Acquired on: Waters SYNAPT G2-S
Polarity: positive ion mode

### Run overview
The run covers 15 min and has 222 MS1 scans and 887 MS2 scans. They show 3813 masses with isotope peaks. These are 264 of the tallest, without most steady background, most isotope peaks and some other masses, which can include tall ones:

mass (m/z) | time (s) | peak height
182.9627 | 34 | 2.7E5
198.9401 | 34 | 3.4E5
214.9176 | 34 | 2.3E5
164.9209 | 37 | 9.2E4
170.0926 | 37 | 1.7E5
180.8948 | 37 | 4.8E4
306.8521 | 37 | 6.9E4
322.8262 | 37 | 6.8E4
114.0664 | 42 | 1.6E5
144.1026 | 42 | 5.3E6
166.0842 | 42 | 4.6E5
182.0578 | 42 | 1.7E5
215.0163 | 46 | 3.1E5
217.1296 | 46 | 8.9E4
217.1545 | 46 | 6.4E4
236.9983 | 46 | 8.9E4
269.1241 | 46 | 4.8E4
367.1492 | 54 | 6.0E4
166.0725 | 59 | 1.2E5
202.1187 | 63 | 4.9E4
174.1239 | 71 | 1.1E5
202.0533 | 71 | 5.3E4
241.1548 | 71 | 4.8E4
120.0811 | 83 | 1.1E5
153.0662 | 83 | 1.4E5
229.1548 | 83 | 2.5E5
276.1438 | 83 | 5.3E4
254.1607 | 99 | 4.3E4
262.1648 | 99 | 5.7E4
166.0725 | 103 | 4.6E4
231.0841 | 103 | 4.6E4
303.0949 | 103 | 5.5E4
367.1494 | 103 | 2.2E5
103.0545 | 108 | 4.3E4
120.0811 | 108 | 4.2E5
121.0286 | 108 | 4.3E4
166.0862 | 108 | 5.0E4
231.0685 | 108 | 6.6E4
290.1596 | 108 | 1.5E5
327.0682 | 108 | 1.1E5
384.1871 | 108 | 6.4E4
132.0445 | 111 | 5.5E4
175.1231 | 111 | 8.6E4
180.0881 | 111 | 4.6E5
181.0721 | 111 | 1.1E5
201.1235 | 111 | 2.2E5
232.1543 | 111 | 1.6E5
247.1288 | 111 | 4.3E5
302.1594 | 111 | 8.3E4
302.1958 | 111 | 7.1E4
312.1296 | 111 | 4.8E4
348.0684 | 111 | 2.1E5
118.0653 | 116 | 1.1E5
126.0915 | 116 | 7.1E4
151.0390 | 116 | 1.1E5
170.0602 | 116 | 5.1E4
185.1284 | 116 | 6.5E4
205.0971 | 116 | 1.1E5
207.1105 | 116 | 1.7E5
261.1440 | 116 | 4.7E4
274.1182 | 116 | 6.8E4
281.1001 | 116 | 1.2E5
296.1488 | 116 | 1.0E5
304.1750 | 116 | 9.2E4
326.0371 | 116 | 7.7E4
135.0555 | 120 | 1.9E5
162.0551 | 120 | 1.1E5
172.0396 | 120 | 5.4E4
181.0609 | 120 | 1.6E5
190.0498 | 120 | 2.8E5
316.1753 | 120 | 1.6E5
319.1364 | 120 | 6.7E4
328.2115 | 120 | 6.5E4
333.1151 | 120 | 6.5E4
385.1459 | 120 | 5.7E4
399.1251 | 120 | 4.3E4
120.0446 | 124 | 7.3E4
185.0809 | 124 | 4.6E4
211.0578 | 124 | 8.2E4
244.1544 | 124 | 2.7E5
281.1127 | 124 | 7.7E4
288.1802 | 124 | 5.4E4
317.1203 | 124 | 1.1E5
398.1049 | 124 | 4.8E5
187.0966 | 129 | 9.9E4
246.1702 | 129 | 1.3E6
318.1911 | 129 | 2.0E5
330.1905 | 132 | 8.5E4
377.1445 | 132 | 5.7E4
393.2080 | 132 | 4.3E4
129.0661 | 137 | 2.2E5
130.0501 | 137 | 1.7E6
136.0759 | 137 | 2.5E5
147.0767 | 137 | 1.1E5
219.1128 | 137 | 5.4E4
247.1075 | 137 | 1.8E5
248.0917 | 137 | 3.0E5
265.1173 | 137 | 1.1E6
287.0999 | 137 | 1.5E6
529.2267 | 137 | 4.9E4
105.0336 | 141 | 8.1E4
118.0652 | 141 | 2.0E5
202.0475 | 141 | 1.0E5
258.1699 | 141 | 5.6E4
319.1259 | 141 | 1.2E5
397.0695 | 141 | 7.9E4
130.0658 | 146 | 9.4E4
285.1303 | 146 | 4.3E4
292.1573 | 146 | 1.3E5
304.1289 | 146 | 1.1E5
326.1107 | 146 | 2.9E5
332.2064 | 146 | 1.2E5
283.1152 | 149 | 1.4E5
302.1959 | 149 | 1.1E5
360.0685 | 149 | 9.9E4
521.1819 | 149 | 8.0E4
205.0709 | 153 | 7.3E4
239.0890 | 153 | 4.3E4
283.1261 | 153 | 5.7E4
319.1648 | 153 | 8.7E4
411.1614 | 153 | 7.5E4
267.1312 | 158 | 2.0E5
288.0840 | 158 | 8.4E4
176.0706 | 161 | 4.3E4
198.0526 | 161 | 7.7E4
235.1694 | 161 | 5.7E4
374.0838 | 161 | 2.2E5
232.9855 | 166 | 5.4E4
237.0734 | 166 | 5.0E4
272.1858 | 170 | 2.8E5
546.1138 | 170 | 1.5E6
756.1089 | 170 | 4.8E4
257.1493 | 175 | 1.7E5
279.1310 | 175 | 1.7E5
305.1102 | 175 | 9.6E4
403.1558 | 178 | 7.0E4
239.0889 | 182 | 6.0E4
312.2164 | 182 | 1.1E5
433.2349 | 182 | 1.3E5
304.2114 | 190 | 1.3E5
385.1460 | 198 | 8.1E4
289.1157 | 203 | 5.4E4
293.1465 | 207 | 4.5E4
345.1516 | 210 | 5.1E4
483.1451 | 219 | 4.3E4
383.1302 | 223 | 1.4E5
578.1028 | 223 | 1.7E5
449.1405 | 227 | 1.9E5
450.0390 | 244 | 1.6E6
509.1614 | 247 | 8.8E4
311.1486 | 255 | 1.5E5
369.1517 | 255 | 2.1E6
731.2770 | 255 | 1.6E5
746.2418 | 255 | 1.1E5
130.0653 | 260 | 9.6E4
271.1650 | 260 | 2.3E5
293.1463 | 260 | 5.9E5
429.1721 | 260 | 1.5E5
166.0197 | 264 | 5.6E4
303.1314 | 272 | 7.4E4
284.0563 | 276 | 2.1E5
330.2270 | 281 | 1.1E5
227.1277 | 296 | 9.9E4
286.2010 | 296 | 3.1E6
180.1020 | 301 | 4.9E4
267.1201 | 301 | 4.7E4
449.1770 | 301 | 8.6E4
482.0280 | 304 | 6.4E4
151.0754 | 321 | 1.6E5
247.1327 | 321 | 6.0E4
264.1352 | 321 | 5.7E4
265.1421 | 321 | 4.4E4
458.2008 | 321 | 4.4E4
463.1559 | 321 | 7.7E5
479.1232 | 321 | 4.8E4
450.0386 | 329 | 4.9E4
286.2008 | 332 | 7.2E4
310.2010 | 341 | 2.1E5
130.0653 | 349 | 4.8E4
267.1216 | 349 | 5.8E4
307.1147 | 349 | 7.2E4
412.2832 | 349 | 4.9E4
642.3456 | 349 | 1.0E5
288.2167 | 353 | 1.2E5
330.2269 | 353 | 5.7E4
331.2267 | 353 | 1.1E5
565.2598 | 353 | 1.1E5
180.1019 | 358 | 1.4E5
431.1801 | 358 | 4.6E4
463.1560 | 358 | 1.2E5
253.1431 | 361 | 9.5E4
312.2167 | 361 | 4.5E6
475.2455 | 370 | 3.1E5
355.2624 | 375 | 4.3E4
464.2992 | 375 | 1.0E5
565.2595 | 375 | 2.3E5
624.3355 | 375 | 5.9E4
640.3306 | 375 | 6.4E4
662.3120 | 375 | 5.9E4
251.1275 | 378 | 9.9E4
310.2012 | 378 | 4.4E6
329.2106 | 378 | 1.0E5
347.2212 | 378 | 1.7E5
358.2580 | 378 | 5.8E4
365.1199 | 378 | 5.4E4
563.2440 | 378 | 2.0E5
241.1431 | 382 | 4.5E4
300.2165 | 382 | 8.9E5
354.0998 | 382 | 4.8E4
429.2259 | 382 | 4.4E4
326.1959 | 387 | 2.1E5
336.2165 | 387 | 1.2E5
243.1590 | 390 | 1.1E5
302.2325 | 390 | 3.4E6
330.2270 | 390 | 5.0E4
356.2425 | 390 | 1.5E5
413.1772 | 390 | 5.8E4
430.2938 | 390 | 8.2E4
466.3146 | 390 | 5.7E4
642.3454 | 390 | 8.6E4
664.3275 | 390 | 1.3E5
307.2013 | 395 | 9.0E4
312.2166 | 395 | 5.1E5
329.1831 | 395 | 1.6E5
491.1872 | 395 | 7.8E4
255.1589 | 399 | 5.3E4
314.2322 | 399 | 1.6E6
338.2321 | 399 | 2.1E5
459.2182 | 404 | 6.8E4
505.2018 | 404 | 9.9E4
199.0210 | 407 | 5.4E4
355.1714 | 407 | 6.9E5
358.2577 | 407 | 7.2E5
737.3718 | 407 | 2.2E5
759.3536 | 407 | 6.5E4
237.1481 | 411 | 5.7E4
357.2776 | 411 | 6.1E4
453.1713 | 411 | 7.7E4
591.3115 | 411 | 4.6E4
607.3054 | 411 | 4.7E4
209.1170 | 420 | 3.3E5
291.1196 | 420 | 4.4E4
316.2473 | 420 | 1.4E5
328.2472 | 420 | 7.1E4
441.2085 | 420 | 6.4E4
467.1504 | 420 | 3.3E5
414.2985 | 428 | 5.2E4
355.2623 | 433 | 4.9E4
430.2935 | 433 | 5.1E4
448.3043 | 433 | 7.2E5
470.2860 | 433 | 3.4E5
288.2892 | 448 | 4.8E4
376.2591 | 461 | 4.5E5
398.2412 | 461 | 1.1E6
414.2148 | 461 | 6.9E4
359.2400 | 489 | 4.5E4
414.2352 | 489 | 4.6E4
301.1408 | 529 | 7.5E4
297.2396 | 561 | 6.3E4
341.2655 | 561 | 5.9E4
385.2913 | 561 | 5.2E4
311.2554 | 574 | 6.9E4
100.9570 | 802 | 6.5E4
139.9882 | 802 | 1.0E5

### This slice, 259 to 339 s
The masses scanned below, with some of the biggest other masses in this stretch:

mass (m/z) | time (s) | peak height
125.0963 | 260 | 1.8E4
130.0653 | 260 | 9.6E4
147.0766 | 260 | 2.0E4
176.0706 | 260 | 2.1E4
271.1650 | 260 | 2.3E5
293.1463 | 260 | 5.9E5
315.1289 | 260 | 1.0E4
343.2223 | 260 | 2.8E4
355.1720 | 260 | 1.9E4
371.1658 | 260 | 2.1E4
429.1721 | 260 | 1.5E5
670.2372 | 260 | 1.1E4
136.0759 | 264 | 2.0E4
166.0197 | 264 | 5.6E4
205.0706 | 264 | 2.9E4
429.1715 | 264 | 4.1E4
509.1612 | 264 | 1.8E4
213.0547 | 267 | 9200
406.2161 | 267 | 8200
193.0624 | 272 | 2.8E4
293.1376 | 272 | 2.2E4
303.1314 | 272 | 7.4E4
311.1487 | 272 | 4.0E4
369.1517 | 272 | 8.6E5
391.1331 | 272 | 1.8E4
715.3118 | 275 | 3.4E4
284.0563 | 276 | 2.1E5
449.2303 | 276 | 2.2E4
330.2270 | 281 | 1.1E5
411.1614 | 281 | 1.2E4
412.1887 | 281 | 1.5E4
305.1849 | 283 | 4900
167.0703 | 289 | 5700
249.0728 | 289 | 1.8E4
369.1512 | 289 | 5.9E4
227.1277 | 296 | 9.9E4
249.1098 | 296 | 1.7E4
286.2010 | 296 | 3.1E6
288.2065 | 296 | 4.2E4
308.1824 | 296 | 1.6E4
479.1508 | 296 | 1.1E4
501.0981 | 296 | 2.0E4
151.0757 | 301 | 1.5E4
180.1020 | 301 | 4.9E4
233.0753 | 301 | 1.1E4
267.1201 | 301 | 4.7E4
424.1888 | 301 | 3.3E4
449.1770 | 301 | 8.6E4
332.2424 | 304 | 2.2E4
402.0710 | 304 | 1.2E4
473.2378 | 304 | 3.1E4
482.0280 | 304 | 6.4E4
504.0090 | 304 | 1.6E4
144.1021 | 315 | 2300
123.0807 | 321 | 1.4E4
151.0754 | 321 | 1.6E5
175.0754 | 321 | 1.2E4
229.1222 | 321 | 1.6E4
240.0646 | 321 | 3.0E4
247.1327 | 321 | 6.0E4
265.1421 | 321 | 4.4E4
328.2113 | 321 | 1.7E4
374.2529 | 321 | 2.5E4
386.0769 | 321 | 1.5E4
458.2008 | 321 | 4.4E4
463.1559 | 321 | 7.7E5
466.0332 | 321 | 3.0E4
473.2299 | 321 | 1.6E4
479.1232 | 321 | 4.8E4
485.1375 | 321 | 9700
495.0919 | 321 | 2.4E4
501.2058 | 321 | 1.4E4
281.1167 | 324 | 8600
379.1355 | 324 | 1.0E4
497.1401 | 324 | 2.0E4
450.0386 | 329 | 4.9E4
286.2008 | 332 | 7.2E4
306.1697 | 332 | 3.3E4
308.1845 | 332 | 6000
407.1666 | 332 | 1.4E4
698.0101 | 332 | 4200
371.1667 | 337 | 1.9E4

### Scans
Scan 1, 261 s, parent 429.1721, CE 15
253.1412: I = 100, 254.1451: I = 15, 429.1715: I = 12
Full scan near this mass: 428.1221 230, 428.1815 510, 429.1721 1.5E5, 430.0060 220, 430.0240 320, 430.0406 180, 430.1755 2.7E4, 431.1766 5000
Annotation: Composition C18H30NaO10+; not identified further.
Fragment ions: 253.1412: C12H22NaO4+; 429.1715: precursor

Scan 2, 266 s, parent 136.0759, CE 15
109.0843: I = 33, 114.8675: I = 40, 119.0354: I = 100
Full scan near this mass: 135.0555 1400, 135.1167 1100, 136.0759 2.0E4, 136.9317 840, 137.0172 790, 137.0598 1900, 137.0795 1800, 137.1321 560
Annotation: Composition C8H10NO+; not identified further.

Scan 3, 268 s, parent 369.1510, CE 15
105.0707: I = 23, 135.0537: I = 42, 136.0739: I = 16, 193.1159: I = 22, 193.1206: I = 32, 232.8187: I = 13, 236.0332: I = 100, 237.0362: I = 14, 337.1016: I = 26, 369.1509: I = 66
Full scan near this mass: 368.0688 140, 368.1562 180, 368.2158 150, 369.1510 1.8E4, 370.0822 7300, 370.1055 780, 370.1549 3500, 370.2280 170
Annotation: Tentative composition C16H26NaO8+. This scan alone may not settle the call. Some main peaks are unassigned, so the spectrum may be mixed.

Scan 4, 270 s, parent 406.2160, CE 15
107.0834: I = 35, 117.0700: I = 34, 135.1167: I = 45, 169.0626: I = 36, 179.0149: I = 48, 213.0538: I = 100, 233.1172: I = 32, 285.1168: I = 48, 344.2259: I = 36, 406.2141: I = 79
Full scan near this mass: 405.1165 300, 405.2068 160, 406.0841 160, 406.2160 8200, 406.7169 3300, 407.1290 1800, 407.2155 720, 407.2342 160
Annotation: By mass alone: 135.1167 C10H15+, 117.0700 C9H9+. No confident formula. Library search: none.

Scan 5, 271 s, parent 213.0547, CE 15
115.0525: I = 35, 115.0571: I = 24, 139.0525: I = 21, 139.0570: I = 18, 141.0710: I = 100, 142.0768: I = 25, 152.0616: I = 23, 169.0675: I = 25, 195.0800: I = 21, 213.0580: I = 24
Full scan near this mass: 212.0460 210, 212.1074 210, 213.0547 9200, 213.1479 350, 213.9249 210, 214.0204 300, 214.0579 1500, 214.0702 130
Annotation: [M+H]+ of C13H8O3; best candidate, uncertain: urolithin B, O=c1oc2cc(O)ccc2c2ccccc12. Some main peaks are unassigned, so the spectrum may be mixed.

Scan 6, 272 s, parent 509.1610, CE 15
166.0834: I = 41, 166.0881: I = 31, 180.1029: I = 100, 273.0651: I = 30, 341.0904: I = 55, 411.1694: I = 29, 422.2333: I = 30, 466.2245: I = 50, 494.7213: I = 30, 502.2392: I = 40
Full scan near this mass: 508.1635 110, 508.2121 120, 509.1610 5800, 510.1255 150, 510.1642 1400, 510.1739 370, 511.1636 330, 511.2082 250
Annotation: Tentative composition C22H30NaO12+. This scan alone may not settle the call. Some main peaks are unassigned, so the spectrum may be mixed.

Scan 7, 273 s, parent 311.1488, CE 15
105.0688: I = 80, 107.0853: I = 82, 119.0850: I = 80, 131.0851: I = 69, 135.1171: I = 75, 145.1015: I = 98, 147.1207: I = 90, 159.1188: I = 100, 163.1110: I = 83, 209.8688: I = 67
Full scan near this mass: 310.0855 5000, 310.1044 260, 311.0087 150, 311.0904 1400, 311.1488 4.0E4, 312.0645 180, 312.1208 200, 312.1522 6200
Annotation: Tentative composition C16H23O6+.
Fragment ions: 105.0688: C8H9+; 107.0853: C8H11+; 119.0850: C9H11+; 131.0851: C10H11+; 135.1171: C10H15+; 145.1015: C11H13+; 163.1110: C11H15O+

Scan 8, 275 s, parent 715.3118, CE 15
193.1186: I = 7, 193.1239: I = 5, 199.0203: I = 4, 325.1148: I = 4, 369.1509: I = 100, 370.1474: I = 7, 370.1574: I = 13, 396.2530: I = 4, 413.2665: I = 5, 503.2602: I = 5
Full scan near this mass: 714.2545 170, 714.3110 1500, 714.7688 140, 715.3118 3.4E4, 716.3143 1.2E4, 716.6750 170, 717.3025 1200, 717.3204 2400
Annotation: Tentative composition C32H53NNaO13S+. The selected precursor is its M+1 isotope peak.

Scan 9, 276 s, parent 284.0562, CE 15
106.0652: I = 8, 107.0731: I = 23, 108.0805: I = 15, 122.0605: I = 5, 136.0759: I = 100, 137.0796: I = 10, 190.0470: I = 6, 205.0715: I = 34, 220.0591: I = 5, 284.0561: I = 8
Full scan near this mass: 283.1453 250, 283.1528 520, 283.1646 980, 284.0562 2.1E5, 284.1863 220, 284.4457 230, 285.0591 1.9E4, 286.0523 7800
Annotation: Ion C10H13F3NO3S+, likely [M+H]+ of C10H12F3NO3S; structure open. Class: Pyridines and derivatives.
Structure candidates for C10H12F3NO3S [M+H]+, most likely first: Cc1c(OCC(F)(F)F)ccnc1CS(C)(=O)=O (44%); Cc1c(OCC(F)(F)F)ccnc1CS(=O)CO (8%); something else (48%)
Fragment ions: 108.0805: C7H10N+; 190.0470: C8H7F3NO+; 284.0561: precursor

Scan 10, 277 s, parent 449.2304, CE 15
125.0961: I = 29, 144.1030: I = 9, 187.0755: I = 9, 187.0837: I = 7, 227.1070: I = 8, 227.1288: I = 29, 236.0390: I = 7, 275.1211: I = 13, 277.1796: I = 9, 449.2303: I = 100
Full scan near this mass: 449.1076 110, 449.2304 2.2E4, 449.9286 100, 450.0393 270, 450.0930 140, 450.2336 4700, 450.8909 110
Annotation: By mass alone: 144.1030 C7H14NO2+. Tentative formulas, best first: C20H37N2O7S+, score 0.09. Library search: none.

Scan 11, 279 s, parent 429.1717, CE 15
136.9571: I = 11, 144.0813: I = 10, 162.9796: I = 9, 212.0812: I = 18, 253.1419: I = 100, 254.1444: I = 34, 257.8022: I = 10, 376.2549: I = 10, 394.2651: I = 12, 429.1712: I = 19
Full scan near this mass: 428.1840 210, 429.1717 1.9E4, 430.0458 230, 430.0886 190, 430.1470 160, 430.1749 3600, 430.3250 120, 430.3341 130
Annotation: Composition C18H30NaO10+; not identified further. This scan alone may not settle the call.
Fragment ions: 253.1419: C12H22NaO4+; 429.1712: precursor

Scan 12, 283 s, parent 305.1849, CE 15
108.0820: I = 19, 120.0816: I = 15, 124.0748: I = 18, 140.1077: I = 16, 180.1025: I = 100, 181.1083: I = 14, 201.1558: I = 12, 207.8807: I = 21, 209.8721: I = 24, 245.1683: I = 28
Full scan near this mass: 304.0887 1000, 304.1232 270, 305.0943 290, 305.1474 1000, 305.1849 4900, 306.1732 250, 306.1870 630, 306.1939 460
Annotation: By mass alone: 120.0816 C8H10N+, 108.0820 C7H10N+. Tentative formulas, best first: C17H25N2O3+, score 0.18. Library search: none.

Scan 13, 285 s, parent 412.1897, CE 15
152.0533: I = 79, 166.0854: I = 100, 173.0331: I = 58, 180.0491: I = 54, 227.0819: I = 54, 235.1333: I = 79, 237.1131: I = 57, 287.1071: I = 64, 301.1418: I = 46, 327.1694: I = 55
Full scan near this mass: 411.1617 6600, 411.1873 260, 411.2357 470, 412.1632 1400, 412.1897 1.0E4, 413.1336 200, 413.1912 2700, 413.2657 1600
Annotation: Tentative formulas, best first: C19H30N3O5S+, score 0.13. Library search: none.

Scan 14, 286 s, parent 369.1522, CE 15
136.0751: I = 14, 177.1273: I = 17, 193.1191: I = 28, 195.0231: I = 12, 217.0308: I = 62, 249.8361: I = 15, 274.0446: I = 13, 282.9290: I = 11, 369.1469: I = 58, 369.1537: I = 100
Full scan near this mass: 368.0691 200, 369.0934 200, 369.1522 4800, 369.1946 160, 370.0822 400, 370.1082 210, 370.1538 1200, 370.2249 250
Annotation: Tentative composition C16H26NaO8+. This scan alone may not settle the call.

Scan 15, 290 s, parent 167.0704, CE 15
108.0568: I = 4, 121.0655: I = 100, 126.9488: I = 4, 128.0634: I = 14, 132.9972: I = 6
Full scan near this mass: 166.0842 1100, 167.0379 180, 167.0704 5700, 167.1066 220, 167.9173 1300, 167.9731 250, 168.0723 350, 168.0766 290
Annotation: Ion C9H11O3+, likely [M+H]+ of C9H10O3; structure open.
Structure candidates for C9H10O3 [M+H]+, most likely first: 3-Methoxyphenylacetic acid, COc1cccc(CC(=O)O)c1 (21%); something else (79%)
Fragment ions: 121.0655: C8H9O+

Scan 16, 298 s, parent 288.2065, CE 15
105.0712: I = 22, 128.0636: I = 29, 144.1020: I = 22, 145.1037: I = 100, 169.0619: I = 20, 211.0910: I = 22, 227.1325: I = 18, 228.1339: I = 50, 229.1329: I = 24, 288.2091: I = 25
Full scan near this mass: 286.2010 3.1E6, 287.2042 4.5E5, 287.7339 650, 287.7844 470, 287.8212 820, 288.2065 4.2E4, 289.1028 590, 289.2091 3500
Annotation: Mass differences fit C3H9N to 229.1329. By mass alone: 105.0712 C8H9+. No confident formula. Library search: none.

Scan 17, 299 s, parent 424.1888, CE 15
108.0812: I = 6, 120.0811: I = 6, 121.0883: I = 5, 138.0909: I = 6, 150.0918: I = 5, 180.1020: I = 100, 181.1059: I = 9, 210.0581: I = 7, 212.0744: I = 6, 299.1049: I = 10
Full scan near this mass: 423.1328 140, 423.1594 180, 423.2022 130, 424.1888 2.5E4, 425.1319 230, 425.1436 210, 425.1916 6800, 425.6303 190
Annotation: By mass alone: 120.0811 C8H10N+, 108.0812 C7H10N+. Tentative formulas, best first: C20H30N3O5S+, score 0.16. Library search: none.

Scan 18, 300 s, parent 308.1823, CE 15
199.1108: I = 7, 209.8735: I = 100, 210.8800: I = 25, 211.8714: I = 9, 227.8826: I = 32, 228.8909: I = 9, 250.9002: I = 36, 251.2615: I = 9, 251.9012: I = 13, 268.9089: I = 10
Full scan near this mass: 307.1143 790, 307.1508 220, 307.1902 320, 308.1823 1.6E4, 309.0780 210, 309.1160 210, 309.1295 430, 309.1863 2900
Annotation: Tentative composition C15H27NNaO4+. Another ion of the same compound would help confirm this. Some main peaks are unassigned, so the spectrum may be mixed.

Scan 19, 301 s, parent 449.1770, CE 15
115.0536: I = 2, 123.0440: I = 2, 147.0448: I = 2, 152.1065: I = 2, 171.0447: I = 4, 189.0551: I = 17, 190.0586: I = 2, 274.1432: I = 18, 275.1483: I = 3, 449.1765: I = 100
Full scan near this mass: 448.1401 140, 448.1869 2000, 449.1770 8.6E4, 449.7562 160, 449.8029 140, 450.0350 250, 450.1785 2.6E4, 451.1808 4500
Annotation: Tentative formulas, best first: C18H29N2O11+, score 0.33. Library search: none.

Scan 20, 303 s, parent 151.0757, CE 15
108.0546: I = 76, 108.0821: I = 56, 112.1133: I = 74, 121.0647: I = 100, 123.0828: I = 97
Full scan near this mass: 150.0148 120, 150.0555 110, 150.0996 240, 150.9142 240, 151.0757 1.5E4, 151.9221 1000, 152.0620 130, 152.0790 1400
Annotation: Ion C9H11O2+, likely [M+H]+ of C9H10O2; structure open.

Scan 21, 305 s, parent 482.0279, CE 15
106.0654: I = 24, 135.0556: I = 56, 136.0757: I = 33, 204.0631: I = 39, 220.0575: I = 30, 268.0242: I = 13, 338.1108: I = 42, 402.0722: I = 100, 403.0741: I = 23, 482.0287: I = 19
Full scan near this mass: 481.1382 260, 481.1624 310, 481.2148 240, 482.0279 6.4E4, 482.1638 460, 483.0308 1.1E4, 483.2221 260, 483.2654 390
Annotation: Mass differences fit SO3 to 402.0722. By mass alone: 106.0654 C7H8N+. No confident formula. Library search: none.

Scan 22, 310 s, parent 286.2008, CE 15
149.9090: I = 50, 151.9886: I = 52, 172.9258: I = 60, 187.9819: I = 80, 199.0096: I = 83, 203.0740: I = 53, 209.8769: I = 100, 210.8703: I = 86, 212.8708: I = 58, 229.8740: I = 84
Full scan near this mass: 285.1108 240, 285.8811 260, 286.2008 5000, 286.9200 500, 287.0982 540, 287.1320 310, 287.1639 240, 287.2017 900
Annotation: Composition C15H28NO4+; not identified further. This scan alone may not settle the call. Some main peaks are unassigned, so the spectrum may be mixed.

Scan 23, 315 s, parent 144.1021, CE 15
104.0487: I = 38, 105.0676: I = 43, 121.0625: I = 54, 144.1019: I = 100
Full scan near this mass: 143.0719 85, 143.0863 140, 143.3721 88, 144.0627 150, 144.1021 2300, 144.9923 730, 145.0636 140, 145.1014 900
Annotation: Tentative composition C7H14NO2+. Some main peaks are unassigned, so the spectrum may be mixed.

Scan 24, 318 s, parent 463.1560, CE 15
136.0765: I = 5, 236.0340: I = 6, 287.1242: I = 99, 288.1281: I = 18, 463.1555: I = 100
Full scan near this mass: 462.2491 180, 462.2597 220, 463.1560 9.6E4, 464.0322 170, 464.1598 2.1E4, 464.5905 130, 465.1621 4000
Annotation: Ion C21H28NaO10+, likely [M+Na]+ of C21H28O10; structure open.
Structure candidates for C21H28O10 [M+Na]+, most likely first: gamma-CEHC glucuronide, Cc1c(OC2OC(C(=O)O)C(O)C(O)C2O)cc2c(c1C)OC(C)(CCC(=O)O)CC2 (44%); something else (56%)
Fragment ions: 287.1242: C15H20NaO4+; 463.1555: precursor

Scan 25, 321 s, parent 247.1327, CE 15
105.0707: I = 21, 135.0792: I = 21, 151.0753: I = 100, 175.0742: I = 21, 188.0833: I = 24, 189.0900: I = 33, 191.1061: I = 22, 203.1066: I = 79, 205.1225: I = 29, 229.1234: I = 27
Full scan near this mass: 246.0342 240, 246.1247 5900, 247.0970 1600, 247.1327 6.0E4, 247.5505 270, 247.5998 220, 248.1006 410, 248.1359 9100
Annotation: Composition C15H19O3+; not identified further.
Fragment ions: 105.0707: C8H9+; 135.0792: C9H11O+; 151.0753: C9H11O2+; 175.0742: C11H11O2+; 189.0900: C12H13O2+; 191.1061: C12H15O2+; 203.1066: C13H15O2+; 205.1225: C13H17O2+; 229.1234: C15H17O2+

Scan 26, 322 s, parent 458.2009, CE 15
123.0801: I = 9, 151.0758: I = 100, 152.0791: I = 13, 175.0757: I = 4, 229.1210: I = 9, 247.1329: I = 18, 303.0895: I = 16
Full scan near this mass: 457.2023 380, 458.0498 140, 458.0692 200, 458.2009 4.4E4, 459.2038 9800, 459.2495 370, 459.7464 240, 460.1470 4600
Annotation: Appears at about the same time as scan 24, and the two masses fit one molecule, C21H28O10, as [M+Na]+ there and [M+NH4]+ here. That would make the ion C21H32NO10+.
Structure candidates for C21H28O10 [M+NH4]+, most likely first: gamma-CEHC glucuronide, Cc1c(OC2OC(C(=O)O)C(O)C(O)C2O)cc2c(c1C)OC(C)(CCC(=O)O)CC2 (45%); something else (55%)
Fragment ions: 123.0801: C8H11O+; 151.0758: C9H11O2+; 175.0757: C11H11O2+; 229.1210: C15H17O2+; 247.1329: C15H19O3+

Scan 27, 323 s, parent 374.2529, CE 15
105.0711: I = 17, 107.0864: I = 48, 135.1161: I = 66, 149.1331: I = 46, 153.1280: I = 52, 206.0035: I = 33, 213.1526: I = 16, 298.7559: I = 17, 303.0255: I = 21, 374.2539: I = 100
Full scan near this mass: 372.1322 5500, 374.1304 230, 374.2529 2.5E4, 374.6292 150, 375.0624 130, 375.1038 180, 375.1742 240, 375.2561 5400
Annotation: By mass alone: 149.1331 C11H17+, 107.0864 C8H11+, 105.0711 C8H9+. No confident formula. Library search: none.

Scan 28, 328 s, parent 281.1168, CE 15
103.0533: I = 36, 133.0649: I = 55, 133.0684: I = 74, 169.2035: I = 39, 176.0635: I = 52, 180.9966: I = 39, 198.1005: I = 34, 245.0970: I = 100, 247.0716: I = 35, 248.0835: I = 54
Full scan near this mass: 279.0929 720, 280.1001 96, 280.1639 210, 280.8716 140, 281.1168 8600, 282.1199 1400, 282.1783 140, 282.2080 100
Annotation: Tentative composition C18H17O3+. Some main peaks are unassigned, so the spectrum may be mixed.

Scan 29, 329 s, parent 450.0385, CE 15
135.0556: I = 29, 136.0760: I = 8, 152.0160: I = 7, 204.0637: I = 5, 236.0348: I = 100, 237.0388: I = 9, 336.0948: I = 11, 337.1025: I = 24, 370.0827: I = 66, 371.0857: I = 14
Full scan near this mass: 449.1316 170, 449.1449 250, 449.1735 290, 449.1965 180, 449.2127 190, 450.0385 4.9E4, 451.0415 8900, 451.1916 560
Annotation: Tentatively Cc1c(OCC(F)(F)F)ccnc1CSc1nc2ccc(OS(=O)(=O)O)cc2[nH]1 or a related isomer (C16H14F3N3O5S2, [M+H]+). Class: Benzimidazoles.
Structure candidates for C16H14F3N3O5S2 [M+H]+, most likely first: Cc1c(OCC(F)(F)F)ccnc1CSc1nc2ccc(OS(=O)(=O)O)cc2[nH]1 (22%); Cc1c(OCC(F)(F)F)ccnc1CSc1nc2c(OS(=O)(=O)O)cccc2[nH]1 (22%); something else (56%)
Fragment ions: 336.0948: C16H13F3N3O2+; 370.0827: C16H15F3N3O2S+

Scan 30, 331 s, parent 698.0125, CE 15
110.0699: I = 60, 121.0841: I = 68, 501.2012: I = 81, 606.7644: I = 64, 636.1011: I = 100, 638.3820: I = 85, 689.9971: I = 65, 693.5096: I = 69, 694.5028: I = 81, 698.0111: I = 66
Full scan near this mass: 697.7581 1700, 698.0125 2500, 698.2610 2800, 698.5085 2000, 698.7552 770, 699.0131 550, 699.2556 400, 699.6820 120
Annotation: Reads as multiply charged ion. Another ion of the same compound would help confirm this. The spectrum may be mixed.

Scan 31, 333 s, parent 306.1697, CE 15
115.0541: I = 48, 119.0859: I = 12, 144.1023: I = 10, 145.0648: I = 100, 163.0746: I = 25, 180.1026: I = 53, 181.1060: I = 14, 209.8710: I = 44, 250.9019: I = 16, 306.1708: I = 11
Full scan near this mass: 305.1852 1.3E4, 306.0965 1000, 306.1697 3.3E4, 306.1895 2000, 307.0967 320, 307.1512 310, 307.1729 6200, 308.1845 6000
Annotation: Composition C17H24NO4+; not identified further.
Fragment ions: 115.0541: C9H7+; 119.0859: C9H11+; 144.1023: C7H14NO2+; 145.0648: C10H9O+; 163.0746: C10H11O2+; 180.1026: C10H14NO2+; 306.1708: precursor

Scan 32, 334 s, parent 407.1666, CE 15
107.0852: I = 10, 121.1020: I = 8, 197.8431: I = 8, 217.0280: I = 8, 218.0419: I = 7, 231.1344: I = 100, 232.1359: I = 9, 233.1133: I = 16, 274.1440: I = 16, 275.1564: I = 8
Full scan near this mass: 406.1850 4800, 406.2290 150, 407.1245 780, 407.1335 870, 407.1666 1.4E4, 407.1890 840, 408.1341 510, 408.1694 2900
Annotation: Tentative composition C19H28NaO8+. This spectrum alone may not be enough to confirm it.
Fragment ions: 107.0852: C8H11+; 121.1020: C9H13+; 231.1344: C13H20NaO2+; 233.1133: C12H18NaO3+

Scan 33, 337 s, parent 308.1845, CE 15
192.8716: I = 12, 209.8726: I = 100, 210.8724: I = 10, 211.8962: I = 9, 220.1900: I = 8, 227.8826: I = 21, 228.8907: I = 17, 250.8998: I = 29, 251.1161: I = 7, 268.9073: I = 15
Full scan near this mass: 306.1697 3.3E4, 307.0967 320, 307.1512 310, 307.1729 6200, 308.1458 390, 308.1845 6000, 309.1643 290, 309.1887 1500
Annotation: Tentative composition C15H27NNaO4+. Another ion of the same compound would help confirm this. Some main peaks are unassigned, so the spectrum may be mixed.

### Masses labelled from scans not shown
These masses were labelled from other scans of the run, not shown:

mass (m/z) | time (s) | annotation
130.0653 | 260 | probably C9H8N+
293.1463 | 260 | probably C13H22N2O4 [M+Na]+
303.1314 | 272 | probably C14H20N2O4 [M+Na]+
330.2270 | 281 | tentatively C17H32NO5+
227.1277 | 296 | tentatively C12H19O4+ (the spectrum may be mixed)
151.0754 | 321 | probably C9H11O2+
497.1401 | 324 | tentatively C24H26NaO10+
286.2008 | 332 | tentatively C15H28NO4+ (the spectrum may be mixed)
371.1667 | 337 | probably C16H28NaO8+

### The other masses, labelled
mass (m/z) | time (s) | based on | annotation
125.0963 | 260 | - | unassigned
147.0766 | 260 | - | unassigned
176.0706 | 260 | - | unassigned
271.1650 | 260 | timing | probably [M+H]+ of the molecule that gives 293.1463 (C13H22N2O4)
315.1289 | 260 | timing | probably [M+2Na-H]+ of the molecule that gives 293.1463 (C13H22N2O4)
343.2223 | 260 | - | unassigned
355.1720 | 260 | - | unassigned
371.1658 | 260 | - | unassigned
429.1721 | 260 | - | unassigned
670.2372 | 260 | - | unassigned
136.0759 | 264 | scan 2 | probably C8H10NO+
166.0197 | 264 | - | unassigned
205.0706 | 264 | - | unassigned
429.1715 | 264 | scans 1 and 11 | C18H30NaO10+
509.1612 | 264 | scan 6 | tentatively C22H30NaO12+ (the spectrum may be mixed)
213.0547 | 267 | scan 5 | tentatively urolithin B, C13H8O3 [M+H]+ (the spectrum may be mixed)
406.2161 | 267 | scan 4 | unassigned
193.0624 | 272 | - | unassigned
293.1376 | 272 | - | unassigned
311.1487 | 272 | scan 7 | tentatively C16H23O6+
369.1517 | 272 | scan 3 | tentatively C16H26NaO8+ (the spectrum may be mixed)
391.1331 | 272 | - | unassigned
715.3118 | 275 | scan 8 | perhaps an isotope peak of C32H53NNaO13S+
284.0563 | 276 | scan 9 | probably C10H12F3NO3S [M+H]+
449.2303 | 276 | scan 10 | unassigned
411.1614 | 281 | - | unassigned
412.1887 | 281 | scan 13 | unassigned
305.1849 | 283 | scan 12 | unassigned
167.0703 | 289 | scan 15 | probably C9H10O3 [M+H]+
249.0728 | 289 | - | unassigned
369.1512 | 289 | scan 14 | tentatively C16H26NaO8+
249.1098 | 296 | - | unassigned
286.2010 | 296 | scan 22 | probably C15H28NO4+ (the spectrum may be mixed)
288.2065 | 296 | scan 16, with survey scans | probably an isotope peak of 286.2010
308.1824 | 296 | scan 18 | tentatively C15H27NNaO4+ (the spectrum may be mixed)
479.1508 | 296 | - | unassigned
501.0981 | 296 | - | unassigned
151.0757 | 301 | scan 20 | probably C9H10O2 [M+H]+
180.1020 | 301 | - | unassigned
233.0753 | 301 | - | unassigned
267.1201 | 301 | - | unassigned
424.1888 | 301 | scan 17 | unassigned
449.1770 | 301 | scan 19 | unassigned
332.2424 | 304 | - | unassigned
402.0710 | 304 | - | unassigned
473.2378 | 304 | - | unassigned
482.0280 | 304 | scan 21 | unassigned
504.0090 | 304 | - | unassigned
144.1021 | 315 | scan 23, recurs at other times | tentatively C7H14NO2+ (the spectrum may be mixed) (perhaps background, or a peak's tail)
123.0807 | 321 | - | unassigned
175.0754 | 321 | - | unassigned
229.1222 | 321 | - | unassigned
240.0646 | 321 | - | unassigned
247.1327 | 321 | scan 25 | C15H19O3+
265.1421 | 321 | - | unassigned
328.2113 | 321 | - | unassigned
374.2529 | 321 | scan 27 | unassigned
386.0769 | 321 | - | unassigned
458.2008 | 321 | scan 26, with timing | probably [M+NH4]+ of the molecule that gives 463.1559 (C21H28O10)
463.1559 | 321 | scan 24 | probably C21H28O10 [M+Na]+
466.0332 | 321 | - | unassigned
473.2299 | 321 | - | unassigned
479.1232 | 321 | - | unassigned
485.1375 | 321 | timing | probably [M+2Na-H]+ of the molecule that gives 463.1559 (C21H28O10)
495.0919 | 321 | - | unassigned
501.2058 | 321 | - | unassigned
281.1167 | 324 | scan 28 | tentatively C18H17O3+ (the spectrum may be mixed)
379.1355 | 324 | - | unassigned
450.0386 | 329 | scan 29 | tentatively Cc1c(OCC(F)(F)F)ccnc1CSc1nc2ccc(OS(=O)(=O)O)cc2[nH]1 or an isomer, C16H14F3N3O5S2 [M+H]+
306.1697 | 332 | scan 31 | C17H24NO4+
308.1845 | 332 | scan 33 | tentatively C15H27NNaO4+ (the spectrum may be mixed)
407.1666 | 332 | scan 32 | tentatively C19H28NaO8+
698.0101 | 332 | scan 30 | probably a multiply charged ion

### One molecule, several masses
- At 260 s, 3 masses probably come from one molecule, C13H22N2O4: 293.1463 [M+Na]+, 271.1650 [M+H]+ and 315.1289 [M+2Na-H]+.
- At 321 s, 3 masses probably come from one molecule, C21H28O10: 463.1559 [M+Na]+, 458.2008 [M+NH4]+ and 485.1375 [M+2Na-H]+.